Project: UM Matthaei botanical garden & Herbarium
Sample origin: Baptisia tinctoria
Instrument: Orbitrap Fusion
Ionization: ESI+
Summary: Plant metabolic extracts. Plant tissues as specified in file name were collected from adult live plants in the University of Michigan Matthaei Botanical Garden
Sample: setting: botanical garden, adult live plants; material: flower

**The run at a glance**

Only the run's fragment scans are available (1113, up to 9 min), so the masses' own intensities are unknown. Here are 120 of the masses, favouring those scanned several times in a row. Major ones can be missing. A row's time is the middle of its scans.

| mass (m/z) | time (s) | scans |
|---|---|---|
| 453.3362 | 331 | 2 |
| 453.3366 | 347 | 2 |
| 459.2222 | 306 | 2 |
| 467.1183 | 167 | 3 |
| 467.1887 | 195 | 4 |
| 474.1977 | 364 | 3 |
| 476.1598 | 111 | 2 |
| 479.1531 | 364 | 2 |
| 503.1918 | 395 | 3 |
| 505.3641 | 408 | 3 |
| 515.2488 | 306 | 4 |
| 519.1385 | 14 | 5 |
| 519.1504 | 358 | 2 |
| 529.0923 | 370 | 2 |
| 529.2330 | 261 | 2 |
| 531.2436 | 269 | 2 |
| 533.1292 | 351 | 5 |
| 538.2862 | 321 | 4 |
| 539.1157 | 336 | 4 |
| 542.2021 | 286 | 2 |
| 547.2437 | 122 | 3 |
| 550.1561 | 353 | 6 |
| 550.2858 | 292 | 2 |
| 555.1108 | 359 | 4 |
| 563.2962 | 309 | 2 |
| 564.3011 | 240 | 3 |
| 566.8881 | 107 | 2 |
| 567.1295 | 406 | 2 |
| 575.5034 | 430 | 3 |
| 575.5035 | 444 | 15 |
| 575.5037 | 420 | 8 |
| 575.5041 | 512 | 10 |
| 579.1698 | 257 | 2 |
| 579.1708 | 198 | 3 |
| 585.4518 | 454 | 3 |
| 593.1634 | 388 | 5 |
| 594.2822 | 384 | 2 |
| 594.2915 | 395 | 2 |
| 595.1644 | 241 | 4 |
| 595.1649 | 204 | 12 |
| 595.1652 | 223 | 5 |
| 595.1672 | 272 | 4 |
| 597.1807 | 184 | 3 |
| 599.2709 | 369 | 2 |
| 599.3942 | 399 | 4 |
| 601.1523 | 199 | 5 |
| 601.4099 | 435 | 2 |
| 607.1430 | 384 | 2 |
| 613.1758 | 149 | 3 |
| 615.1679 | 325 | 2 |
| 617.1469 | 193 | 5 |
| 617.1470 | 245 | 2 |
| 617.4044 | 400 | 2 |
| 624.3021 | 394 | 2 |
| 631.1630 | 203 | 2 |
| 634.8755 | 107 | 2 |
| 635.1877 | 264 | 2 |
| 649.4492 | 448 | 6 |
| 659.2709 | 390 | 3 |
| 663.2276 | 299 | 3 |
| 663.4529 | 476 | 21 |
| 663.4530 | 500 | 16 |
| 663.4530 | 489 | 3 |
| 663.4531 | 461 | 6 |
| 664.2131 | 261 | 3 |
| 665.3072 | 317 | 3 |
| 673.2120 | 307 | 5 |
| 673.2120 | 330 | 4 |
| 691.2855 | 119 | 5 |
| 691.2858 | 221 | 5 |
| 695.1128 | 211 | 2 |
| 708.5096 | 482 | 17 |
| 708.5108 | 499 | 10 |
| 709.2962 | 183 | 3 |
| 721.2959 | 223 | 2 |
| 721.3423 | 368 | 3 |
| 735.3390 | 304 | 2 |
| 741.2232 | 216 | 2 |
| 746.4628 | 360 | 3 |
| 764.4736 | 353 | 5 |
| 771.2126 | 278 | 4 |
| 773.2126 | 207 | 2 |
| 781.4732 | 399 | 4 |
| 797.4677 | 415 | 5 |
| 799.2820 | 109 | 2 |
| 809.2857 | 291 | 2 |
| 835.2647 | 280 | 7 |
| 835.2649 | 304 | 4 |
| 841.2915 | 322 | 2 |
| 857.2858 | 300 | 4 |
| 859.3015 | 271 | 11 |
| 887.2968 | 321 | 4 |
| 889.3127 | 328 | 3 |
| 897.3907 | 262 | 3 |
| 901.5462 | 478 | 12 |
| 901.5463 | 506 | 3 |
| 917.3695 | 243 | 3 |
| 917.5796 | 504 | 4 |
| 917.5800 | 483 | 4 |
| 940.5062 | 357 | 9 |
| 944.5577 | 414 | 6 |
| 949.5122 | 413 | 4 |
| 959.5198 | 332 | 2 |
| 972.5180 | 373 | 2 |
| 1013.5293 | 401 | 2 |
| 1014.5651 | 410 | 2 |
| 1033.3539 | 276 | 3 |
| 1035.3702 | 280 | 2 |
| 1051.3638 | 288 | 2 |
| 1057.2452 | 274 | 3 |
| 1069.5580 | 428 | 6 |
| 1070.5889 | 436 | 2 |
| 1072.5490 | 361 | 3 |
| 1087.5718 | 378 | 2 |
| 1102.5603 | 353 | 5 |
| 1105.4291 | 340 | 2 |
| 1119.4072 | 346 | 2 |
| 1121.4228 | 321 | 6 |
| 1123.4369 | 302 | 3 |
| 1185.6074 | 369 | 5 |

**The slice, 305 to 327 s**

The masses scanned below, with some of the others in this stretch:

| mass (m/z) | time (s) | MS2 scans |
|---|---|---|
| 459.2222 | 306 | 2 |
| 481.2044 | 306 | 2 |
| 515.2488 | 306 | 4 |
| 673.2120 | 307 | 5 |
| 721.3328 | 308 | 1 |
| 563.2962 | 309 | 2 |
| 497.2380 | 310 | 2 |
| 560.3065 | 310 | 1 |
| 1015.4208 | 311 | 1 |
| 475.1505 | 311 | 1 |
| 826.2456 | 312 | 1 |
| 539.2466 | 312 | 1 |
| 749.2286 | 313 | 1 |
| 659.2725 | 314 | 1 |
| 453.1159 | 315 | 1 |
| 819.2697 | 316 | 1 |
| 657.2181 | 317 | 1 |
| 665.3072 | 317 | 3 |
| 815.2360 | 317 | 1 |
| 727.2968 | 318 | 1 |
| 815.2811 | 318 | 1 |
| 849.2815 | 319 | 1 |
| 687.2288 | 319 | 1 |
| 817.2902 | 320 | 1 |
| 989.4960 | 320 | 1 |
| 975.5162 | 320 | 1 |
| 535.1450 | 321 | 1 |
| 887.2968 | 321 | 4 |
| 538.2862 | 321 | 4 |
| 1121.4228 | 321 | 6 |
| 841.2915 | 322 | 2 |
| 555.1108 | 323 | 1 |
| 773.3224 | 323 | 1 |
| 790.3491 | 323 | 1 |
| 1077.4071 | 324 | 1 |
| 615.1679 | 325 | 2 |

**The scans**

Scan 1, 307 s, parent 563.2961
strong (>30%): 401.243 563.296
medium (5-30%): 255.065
Tentative composition C29H43N2O9+.
Peaks: 563.296 = precursor; 401.243 = C23H33N2O4+; 255.065 = C15H11O4+

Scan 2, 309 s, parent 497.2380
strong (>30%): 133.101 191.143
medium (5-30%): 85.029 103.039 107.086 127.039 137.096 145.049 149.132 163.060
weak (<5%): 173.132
Composition C25H37O10+; not identified further. Likely class: Fatty Acyls.
Peaks: 191.143 = C13H19O+; 173.132 = C13H17+; 163.060 = C6H11O5+; 149.132 = C11H17+; 145.049 = C6H9O4+; 137.096 = C9H13O+; 133.101 = C10H13+; 127.039 = C6H7O3+; 107.086 = C8H11+; 103.039 = C4H7O3+; 85.029 = C4H5O2+

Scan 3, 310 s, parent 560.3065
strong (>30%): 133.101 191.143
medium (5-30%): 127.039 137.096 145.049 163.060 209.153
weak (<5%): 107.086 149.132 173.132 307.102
Ion C27H46NO11+, likely [M+NH4]+ of C27H42O11; structure open.
Peaks: 209.153 = C13H21O2+; 191.143 = C13H19O+; 163.060 = C6H11O5+; 145.049 = C6H9O4+; 137.096 = C9H13O+; 133.101 = C10H13+; 127.039 = C6H7O3+

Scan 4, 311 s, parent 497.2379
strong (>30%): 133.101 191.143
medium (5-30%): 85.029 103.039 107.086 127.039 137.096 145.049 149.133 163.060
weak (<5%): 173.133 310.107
Composition C25H37O10+; not identified further. Likely class: Fatty Acyls.
Peaks: 191.143 = C13H19O+; 163.060 = C6H11O5+; 149.133 = C11H17+; 145.049 = C6H9O4+; 137.096 = C9H13O+; 133.101 = C10H13+; 127.039 = C6H7O3+; 107.086 = C8H11+; 103.039 = C4H7O3+; 85.029 = C4H5O2+

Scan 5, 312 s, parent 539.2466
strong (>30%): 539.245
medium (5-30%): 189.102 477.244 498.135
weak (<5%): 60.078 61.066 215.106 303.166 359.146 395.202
Composition C25H40NaO11+; not identified further. A better scan would help confirm this.

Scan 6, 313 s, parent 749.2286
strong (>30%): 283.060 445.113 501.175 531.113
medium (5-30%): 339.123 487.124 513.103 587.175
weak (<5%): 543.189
Tentative composition C35H41O18+.
Peaks: 587.175 = C29H31O13+; 531.113 = C25H23O13+; 513.103 = C25H21O12+; 501.175 = C26H29O10+; 487.124 = C24H23O11+; 445.113 = C22H21O10+; 339.123 = C20H19O5+; 283.060 = C16H11O5+

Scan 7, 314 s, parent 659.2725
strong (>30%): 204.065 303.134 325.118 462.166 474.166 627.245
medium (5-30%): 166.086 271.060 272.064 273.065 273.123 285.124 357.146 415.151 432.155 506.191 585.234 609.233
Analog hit: Ep-PxB-6 | C=CC1=C(C)C(=Cc2[nH]c(C3c4[nH]c(Cc5[nH]c(C=O)c(C)c5CCO)c(C)c4C(=O)C3C(=O)OC)c(CCC(=O)O)c2C)NC1=O | [M+H]+ | delta +15.9949 | +O. Formula C35H38N4O9, [M+H]+. Reads as an extra oxygen (hydroxylated or oxidized form). The link is tentative.
Peaks: 627.245 = C34H35N4O8+ (loss of CH4O); 609.233 = C34H33N4O7+; 585.234 = C32H33N4O7+ (loss of C3H6O2); 506.191 = C27H28N3O7+; 474.166 = C26H24N3O6+; 462.166 = C25H24N3O6+; 432.155 = C24H22N3O5+; 415.151 = C24H21N3O4+•; 325.118 = C18H17N2O4+; 303.134 = C16H19N2O4+; 285.124 = C16H17N2O3+; 273.123 = C15H17N2O3+; 204.065 = C11H10NO3+; 166.086 = C9H12NO2+

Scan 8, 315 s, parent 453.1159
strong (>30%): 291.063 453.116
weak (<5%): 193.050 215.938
Tentative composition C22H22NaO9+.
Peaks: 453.116 = precursor; 291.063 = C16H12NaO4+

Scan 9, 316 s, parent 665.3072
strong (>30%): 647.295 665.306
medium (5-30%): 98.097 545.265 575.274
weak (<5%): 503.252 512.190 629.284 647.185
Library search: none. Candidate ion formulas, none certain: C36H45N2O10+, score 0.29. By mass alone: 98.097 C6H12N+.

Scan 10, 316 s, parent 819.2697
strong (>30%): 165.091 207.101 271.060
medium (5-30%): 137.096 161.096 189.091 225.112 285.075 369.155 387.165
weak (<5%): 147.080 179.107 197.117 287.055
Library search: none. No formula scored well. By mass alone: 165.091 C10H13O2+, 137.096 C9H13O+.

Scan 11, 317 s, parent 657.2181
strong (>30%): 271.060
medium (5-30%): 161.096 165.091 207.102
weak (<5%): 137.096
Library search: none. Candidate ion formulas, none certain: C33H37O14+, score 0.65. If right, neutral C33H36O14, [M+H]+. Under C33H37O14+: assigned ions: 271.060 C15H11O5+, 207.102 C12H15O3+, 165.091 C10H13O2+, 161.096 C11H13O+, 137.096 C9H13O+.

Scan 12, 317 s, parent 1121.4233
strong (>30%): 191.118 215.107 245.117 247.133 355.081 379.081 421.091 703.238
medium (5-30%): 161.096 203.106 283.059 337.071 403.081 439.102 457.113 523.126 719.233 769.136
Ion C50H73O28+, likely [2M+H]+ of C25H36O14; structure open. This ion alone may not settle the call.
Peaks: 457.113 = C23H21O10+; 439.102 = C23H19O9+; 421.091 = C23H17O8+; 403.081 = C23H15O7+; 379.081 = C21H15O7+; 355.081 = C19H15O7+; 337.071 = C19H13O6+; 247.133 = C15H19O3+; 245.117 = C15H17O3+; 215.107 = C14H15O2+; 203.106 = C13H15O2+; 161.096 = C11H13O+

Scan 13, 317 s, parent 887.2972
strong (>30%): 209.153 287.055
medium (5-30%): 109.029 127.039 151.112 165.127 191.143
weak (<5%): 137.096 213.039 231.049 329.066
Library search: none. No formula scored well. By mass alone: 165.127 C11H17O+, 151.112 C10H15O+, 127.039 C6H7O3+, 109.029 C6H5O2+.

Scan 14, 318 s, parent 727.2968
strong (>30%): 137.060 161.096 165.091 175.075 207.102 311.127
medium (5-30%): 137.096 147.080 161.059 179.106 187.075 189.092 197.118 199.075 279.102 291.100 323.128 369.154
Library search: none. Candidate ion formulas, none certain: C38H47O14+, score 0.31; C39H43N4O10+, score 0.28. By mass alone: 137.096 C9H13O+.

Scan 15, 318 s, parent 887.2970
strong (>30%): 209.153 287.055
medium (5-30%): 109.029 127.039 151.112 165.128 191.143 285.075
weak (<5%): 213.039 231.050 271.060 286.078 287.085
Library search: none. No formula scored well. By mass alone: 165.128 C11H17O+, 151.112 C10H15O+, 127.039 C6H7O3+, 109.029 C6H5O2+.

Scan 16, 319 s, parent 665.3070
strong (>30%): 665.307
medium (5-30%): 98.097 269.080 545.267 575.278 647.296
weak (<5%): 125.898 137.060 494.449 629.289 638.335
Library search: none. No formula scored well. Neutral losses: H2O to 647.296. By mass alone: 137.060 C8H9O2+, 98.097 C6H12N+.

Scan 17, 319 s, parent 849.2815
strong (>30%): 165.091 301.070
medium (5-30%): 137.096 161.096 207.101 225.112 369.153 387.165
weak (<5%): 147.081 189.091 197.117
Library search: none. No formula scored well. By mass alone: 165.091 C10H13O2+, 137.096 C9H13O+.

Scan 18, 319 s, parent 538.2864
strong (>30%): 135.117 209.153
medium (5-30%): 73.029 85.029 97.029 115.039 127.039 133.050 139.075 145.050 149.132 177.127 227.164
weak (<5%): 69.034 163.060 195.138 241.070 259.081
Ion C24H44NO12+, likely [M+NH4]+ of C24H40O12; structure open.
Peaks: 227.164 = C13H23O3+; 209.153 = C13H21O2+; 177.127 = C12H17O+; 163.060 = C6H11O5+; 149.132 = C11H17+; 145.050 = C6H9O4+; 139.075 = C8H11O2+; 135.117 = C10H15+; 133.050 = C5H9O4+; 127.039 = C6H7O3+; 115.039 = C5H7O3+; 97.029 = C5H5O2+; 85.029 = C4H5O2+; 73.029 = C3H5O2+

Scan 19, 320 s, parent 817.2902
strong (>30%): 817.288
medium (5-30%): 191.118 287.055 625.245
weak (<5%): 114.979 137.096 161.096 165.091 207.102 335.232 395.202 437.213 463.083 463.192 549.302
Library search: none. No formula scored well. By mass alone: 165.091 C10H13O2+, 137.096 C9H13O+.

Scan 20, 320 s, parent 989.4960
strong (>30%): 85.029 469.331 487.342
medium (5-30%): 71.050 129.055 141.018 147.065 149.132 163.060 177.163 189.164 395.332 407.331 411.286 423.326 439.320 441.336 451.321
Ion C48H77O21+, likely [M+H]+ of C48H76O21; structure open.
Peaks: 487.342 = C30H47O5+; 469.331 = C30H45O4+; 451.321 = C30H43O3+; 441.336 = C29H45O3+; 439.320 = C29H43O3+; 423.326 = C29H43O2+; 407.331 = C29H43O+; 395.332 = C28H43O+; 189.164 = C14H21+; 177.163 = C13H21+; 163.060 = C6H11O5+; 149.132 = C11H17+; 147.065 = C6H11O4+; 141.018 = C6H5O4+; 129.055 = C6H9O3+; 85.029 = C4H5O2+; 71.050 = C4H7O+

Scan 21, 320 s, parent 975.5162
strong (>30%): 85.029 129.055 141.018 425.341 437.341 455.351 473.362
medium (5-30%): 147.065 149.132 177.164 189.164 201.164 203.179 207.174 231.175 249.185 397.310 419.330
[M+H]+ of C48H78O20; a weak lead is CC1OC(OC2C(OC3C(OC4CCC5(C)C(CCC6(C)C5CC=C5C7CC(C)(CO)C(O)C(O)C7(C)CCC56C)C4(C)CO)OC(C(=O)O)C(O)C3O)OC(CO)C(O)C2O)C(O)C(O)C1O or something close to it. Likely class: Prenol lipids.
Peaks: 473.362 = C30H49O4+; 455.351 = C30H47O3+; 437.341 = C30H45O2+; 425.341 = C29H45O2+; 419.330 = C30H43O+; 397.310 = C27H41O2+; 249.185 = C16H25O2+; 231.175 = C16H23O+; 207.174 = C14H23O+; 203.179 = C15H23+; 201.164 = C15H21+; 189.164 = C14H21+; 177.164 = C13H21+; 149.132 = C11H17+; 147.065 = C6H11O4+; 141.018 = C6H5O4+; 129.055 = C6H9O3+; 85.029 = C4H5O2+

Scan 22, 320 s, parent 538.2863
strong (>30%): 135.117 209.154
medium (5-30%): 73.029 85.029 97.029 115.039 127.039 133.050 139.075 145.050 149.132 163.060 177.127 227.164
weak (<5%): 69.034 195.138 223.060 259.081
Ion C24H44NO12+, likely [M+NH4]+ of C24H40O12; structure open.
Peaks: 227.164 = C13H23O3+; 209.154 = C13H21O2+; 177.127 = C12H17O+; 163.060 = C6H11O5+; 149.132 = C11H17+; 145.050 = C6H9O4+; 139.075 = C8H11O2+; 135.117 = C10H15+; 133.050 = C5H9O4+; 127.039 = C6H7O3+; 115.039 = C5H7O3+; 97.029 = C5H5O2+; 85.029 = C4H5O2+; 73.029 = C3H5O2+

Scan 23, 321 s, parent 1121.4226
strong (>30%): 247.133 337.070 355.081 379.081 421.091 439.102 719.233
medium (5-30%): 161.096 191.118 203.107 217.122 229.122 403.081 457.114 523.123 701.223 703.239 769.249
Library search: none. No formula scored well.

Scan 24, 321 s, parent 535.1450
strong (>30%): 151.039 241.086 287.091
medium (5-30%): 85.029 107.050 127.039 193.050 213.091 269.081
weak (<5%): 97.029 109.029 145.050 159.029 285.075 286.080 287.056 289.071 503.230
Ion C25H27O13+, likely [M+H]+ of C25H26O13; structure open.
Peaks: 287.091 = C16H15O5+; 287.056 = C15H11O6+; 269.081 = C16H13O4+; 241.086 = C15H13O3+; 213.091 = C14H13O2+; 193.050 = C10H9O4+; 151.039 = C8H7O3+; 127.039 = C6H7O3+; 107.050 = C7H7O+; 85.029 = C4H5O2+

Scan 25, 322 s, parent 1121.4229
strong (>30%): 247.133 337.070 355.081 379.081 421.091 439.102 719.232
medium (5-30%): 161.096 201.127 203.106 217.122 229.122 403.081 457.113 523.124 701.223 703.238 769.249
Ion C50H73O28+, likely [2M+H]+ of C25H36O14; structure open. This ion alone may not settle the call.
Peaks: 457.113 = C23H21O10+; 439.102 = C23H19O9+; 421.091 = C23H17O8+; 403.081 = C23H15O7+; 379.081 = C21H15O7+; 355.081 = C19H15O7+; 337.070 = C19H13O6+; 247.133 = C15H19O3+; 229.122 = C15H17O2+; 217.122 = C14H17O2+; 203.106 = C13H15O2+; 201.127 = C14H17O+; 161.096 = C11H13O+

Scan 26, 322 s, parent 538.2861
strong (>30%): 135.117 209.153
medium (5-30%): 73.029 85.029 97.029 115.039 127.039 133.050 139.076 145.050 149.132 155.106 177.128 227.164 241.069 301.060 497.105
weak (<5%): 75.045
Ion C24H44NO12+, likely [M+NH4]+ of C24H40O12; structure open.
Peaks: 227.164 = C13H23O3+; 209.153 = C13H21O2+; 177.128 = C12H17O+; 155.106 = C9H15O2+; 149.132 = C11H17+; 145.050 = C6H9O4+; 139.076 = C8H11O2+; 135.117 = C10H15+; 133.050 = C5H9O4+; 127.039 = C6H7O3+; 115.039 = C5H7O3+; 97.029 = C5H5O2+; 85.029 = C4H5O2+; 75.045 = C3H7O2+; 73.029 = C3H5O2+

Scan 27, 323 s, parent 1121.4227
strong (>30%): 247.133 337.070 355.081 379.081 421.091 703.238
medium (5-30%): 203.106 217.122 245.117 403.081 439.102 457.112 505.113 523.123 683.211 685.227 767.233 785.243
Ion C50H73O28+, likely [2M+H]+ of C25H36O14; structure open. This ion alone may not settle the call.
Peaks: 505.113 = C27H21O10+; 457.112 = C23H21O10+; 439.102 = C23H19O9+; 421.091 = C23H17O8+; 403.081 = C23H15O7+; 379.081 = C21H15O7+; 355.081 = C19H15O7+; 337.070 = C19H13O6+; 247.133 = C15H19O3+; 245.117 = C15H17O3+; 217.122 = C14H17O2+; 203.106 = C13H15O2+

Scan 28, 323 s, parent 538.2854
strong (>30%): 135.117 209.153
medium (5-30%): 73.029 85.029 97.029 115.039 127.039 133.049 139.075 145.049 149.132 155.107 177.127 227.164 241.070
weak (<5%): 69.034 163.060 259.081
Ion C24H44NO12+, likely [M+NH4]+ of C24H40O12; structure open.
Peaks: 259.081 = C11H15O7+; 241.070 = C11H13O6+; 227.164 = C13H23O3+; 209.153 = C13H21O2+; 177.127 = C12H17O+; 163.060 = C6H11O5+; 155.107 = C9H15O2+; 149.132 = C11H17+; 145.049 = C6H9O4+; 139.075 = C8H11O2+; 135.117 = C10H15+; 133.049 = C5H9O4+; 127.039 = C6H7O3+; 115.039 = C5H7O3+; 97.029 = C5H5O2+; 85.029 = C4H5O2+; 73.029 = C3H5O2+; 69.034 = C4H5O+

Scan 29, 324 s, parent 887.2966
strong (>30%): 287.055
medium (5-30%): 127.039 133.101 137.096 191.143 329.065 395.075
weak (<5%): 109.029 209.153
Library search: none. No formula scored well. By mass alone: 137.096 C9H13O+, 133.101 C10H13+, 127.039 C6H7O3+.

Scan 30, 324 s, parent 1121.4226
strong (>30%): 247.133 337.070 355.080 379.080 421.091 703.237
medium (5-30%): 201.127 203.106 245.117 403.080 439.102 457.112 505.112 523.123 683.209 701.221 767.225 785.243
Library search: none. No formula scored well.

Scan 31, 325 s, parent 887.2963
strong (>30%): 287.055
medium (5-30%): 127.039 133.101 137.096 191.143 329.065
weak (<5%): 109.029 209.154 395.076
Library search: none. No formula scored well. By mass alone: 137.096 C9H13O+, 133.101 C10H13+, 127.039 C6H7O3+.

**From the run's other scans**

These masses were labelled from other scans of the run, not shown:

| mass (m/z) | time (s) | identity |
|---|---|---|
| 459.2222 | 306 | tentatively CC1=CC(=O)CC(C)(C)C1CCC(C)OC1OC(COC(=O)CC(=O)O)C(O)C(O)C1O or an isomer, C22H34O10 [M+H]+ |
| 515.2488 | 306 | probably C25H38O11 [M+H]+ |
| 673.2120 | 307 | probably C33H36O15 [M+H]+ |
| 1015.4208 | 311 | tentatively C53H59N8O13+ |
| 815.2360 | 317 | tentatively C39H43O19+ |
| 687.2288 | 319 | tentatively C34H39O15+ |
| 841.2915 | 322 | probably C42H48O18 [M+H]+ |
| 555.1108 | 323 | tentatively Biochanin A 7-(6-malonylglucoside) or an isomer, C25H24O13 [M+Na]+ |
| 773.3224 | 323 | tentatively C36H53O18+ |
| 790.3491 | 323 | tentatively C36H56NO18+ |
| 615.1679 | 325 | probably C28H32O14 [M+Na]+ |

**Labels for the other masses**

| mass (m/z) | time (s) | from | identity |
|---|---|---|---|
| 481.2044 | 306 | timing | probably [M+Na]+ of the molecule that gives 459.2222 (C22H34O10) |
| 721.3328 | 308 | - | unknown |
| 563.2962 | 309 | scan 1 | tentatively C29H43N2O9+ |
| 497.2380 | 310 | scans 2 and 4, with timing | probably [M+H-H2O]+ of the molecule that gives 515.2488 (C25H38O11) |
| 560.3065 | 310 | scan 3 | probably C27H42O11 [M+NH4]+ |
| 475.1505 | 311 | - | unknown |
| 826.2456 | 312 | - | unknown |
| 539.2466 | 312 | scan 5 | probably C25H40NaO11+ |
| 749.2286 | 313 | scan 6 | tentatively C35H41O18+ |
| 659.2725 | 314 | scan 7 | probably C35H38N4O9 [M+H]+ |
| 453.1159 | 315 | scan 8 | tentatively C22H22NaO9+ |
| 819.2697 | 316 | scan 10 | unknown |
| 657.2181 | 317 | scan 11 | unknown |
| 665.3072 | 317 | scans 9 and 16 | unknown |
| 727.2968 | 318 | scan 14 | unknown |
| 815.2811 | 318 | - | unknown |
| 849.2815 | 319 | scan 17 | unknown |
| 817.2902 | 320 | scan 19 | unknown |
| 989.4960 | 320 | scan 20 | probably C48H76O21 [M+H]+ |
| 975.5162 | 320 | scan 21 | tentatively CC1OC(OC2C(OC3C(OC4CCC5(C)C(CCC6(C)C5CC=C5C7CC(C)(CO)C(O)C(O)C7(C)CCC56C)C4(C)CO)OC(C(=O)O)C(O)C3O)OC(CO)C(O)C2O)C(O)C(O)C1O or an isomer, C48H78O20 [M+H]+ |
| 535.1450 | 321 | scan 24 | probably C25H26O13 [M+H]+ |
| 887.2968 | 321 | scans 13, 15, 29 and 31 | unknown |
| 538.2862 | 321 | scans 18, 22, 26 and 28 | probably C24H40O12 [M+NH4]+ |
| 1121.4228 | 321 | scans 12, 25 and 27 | probably C25H36O14 [2M+H]+ |
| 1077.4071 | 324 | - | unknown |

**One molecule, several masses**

- At 306 s, 2 masses probably come from one molecule, tentatively CC1=CC(=O)CC(C)(C)C1CCC(C)OC1OC(COC(=O)CC(=O)O)C(O)C(O)C1O or an isomer (C22H34O10): 459.2222 [M+H]+ and 481.2044 [M+Na]+.
- At 306 s, 2 masses probably come from one molecule, C25H38O11: 515.2488 [M+H]+ and 497.2380 [M+H-H2O]+.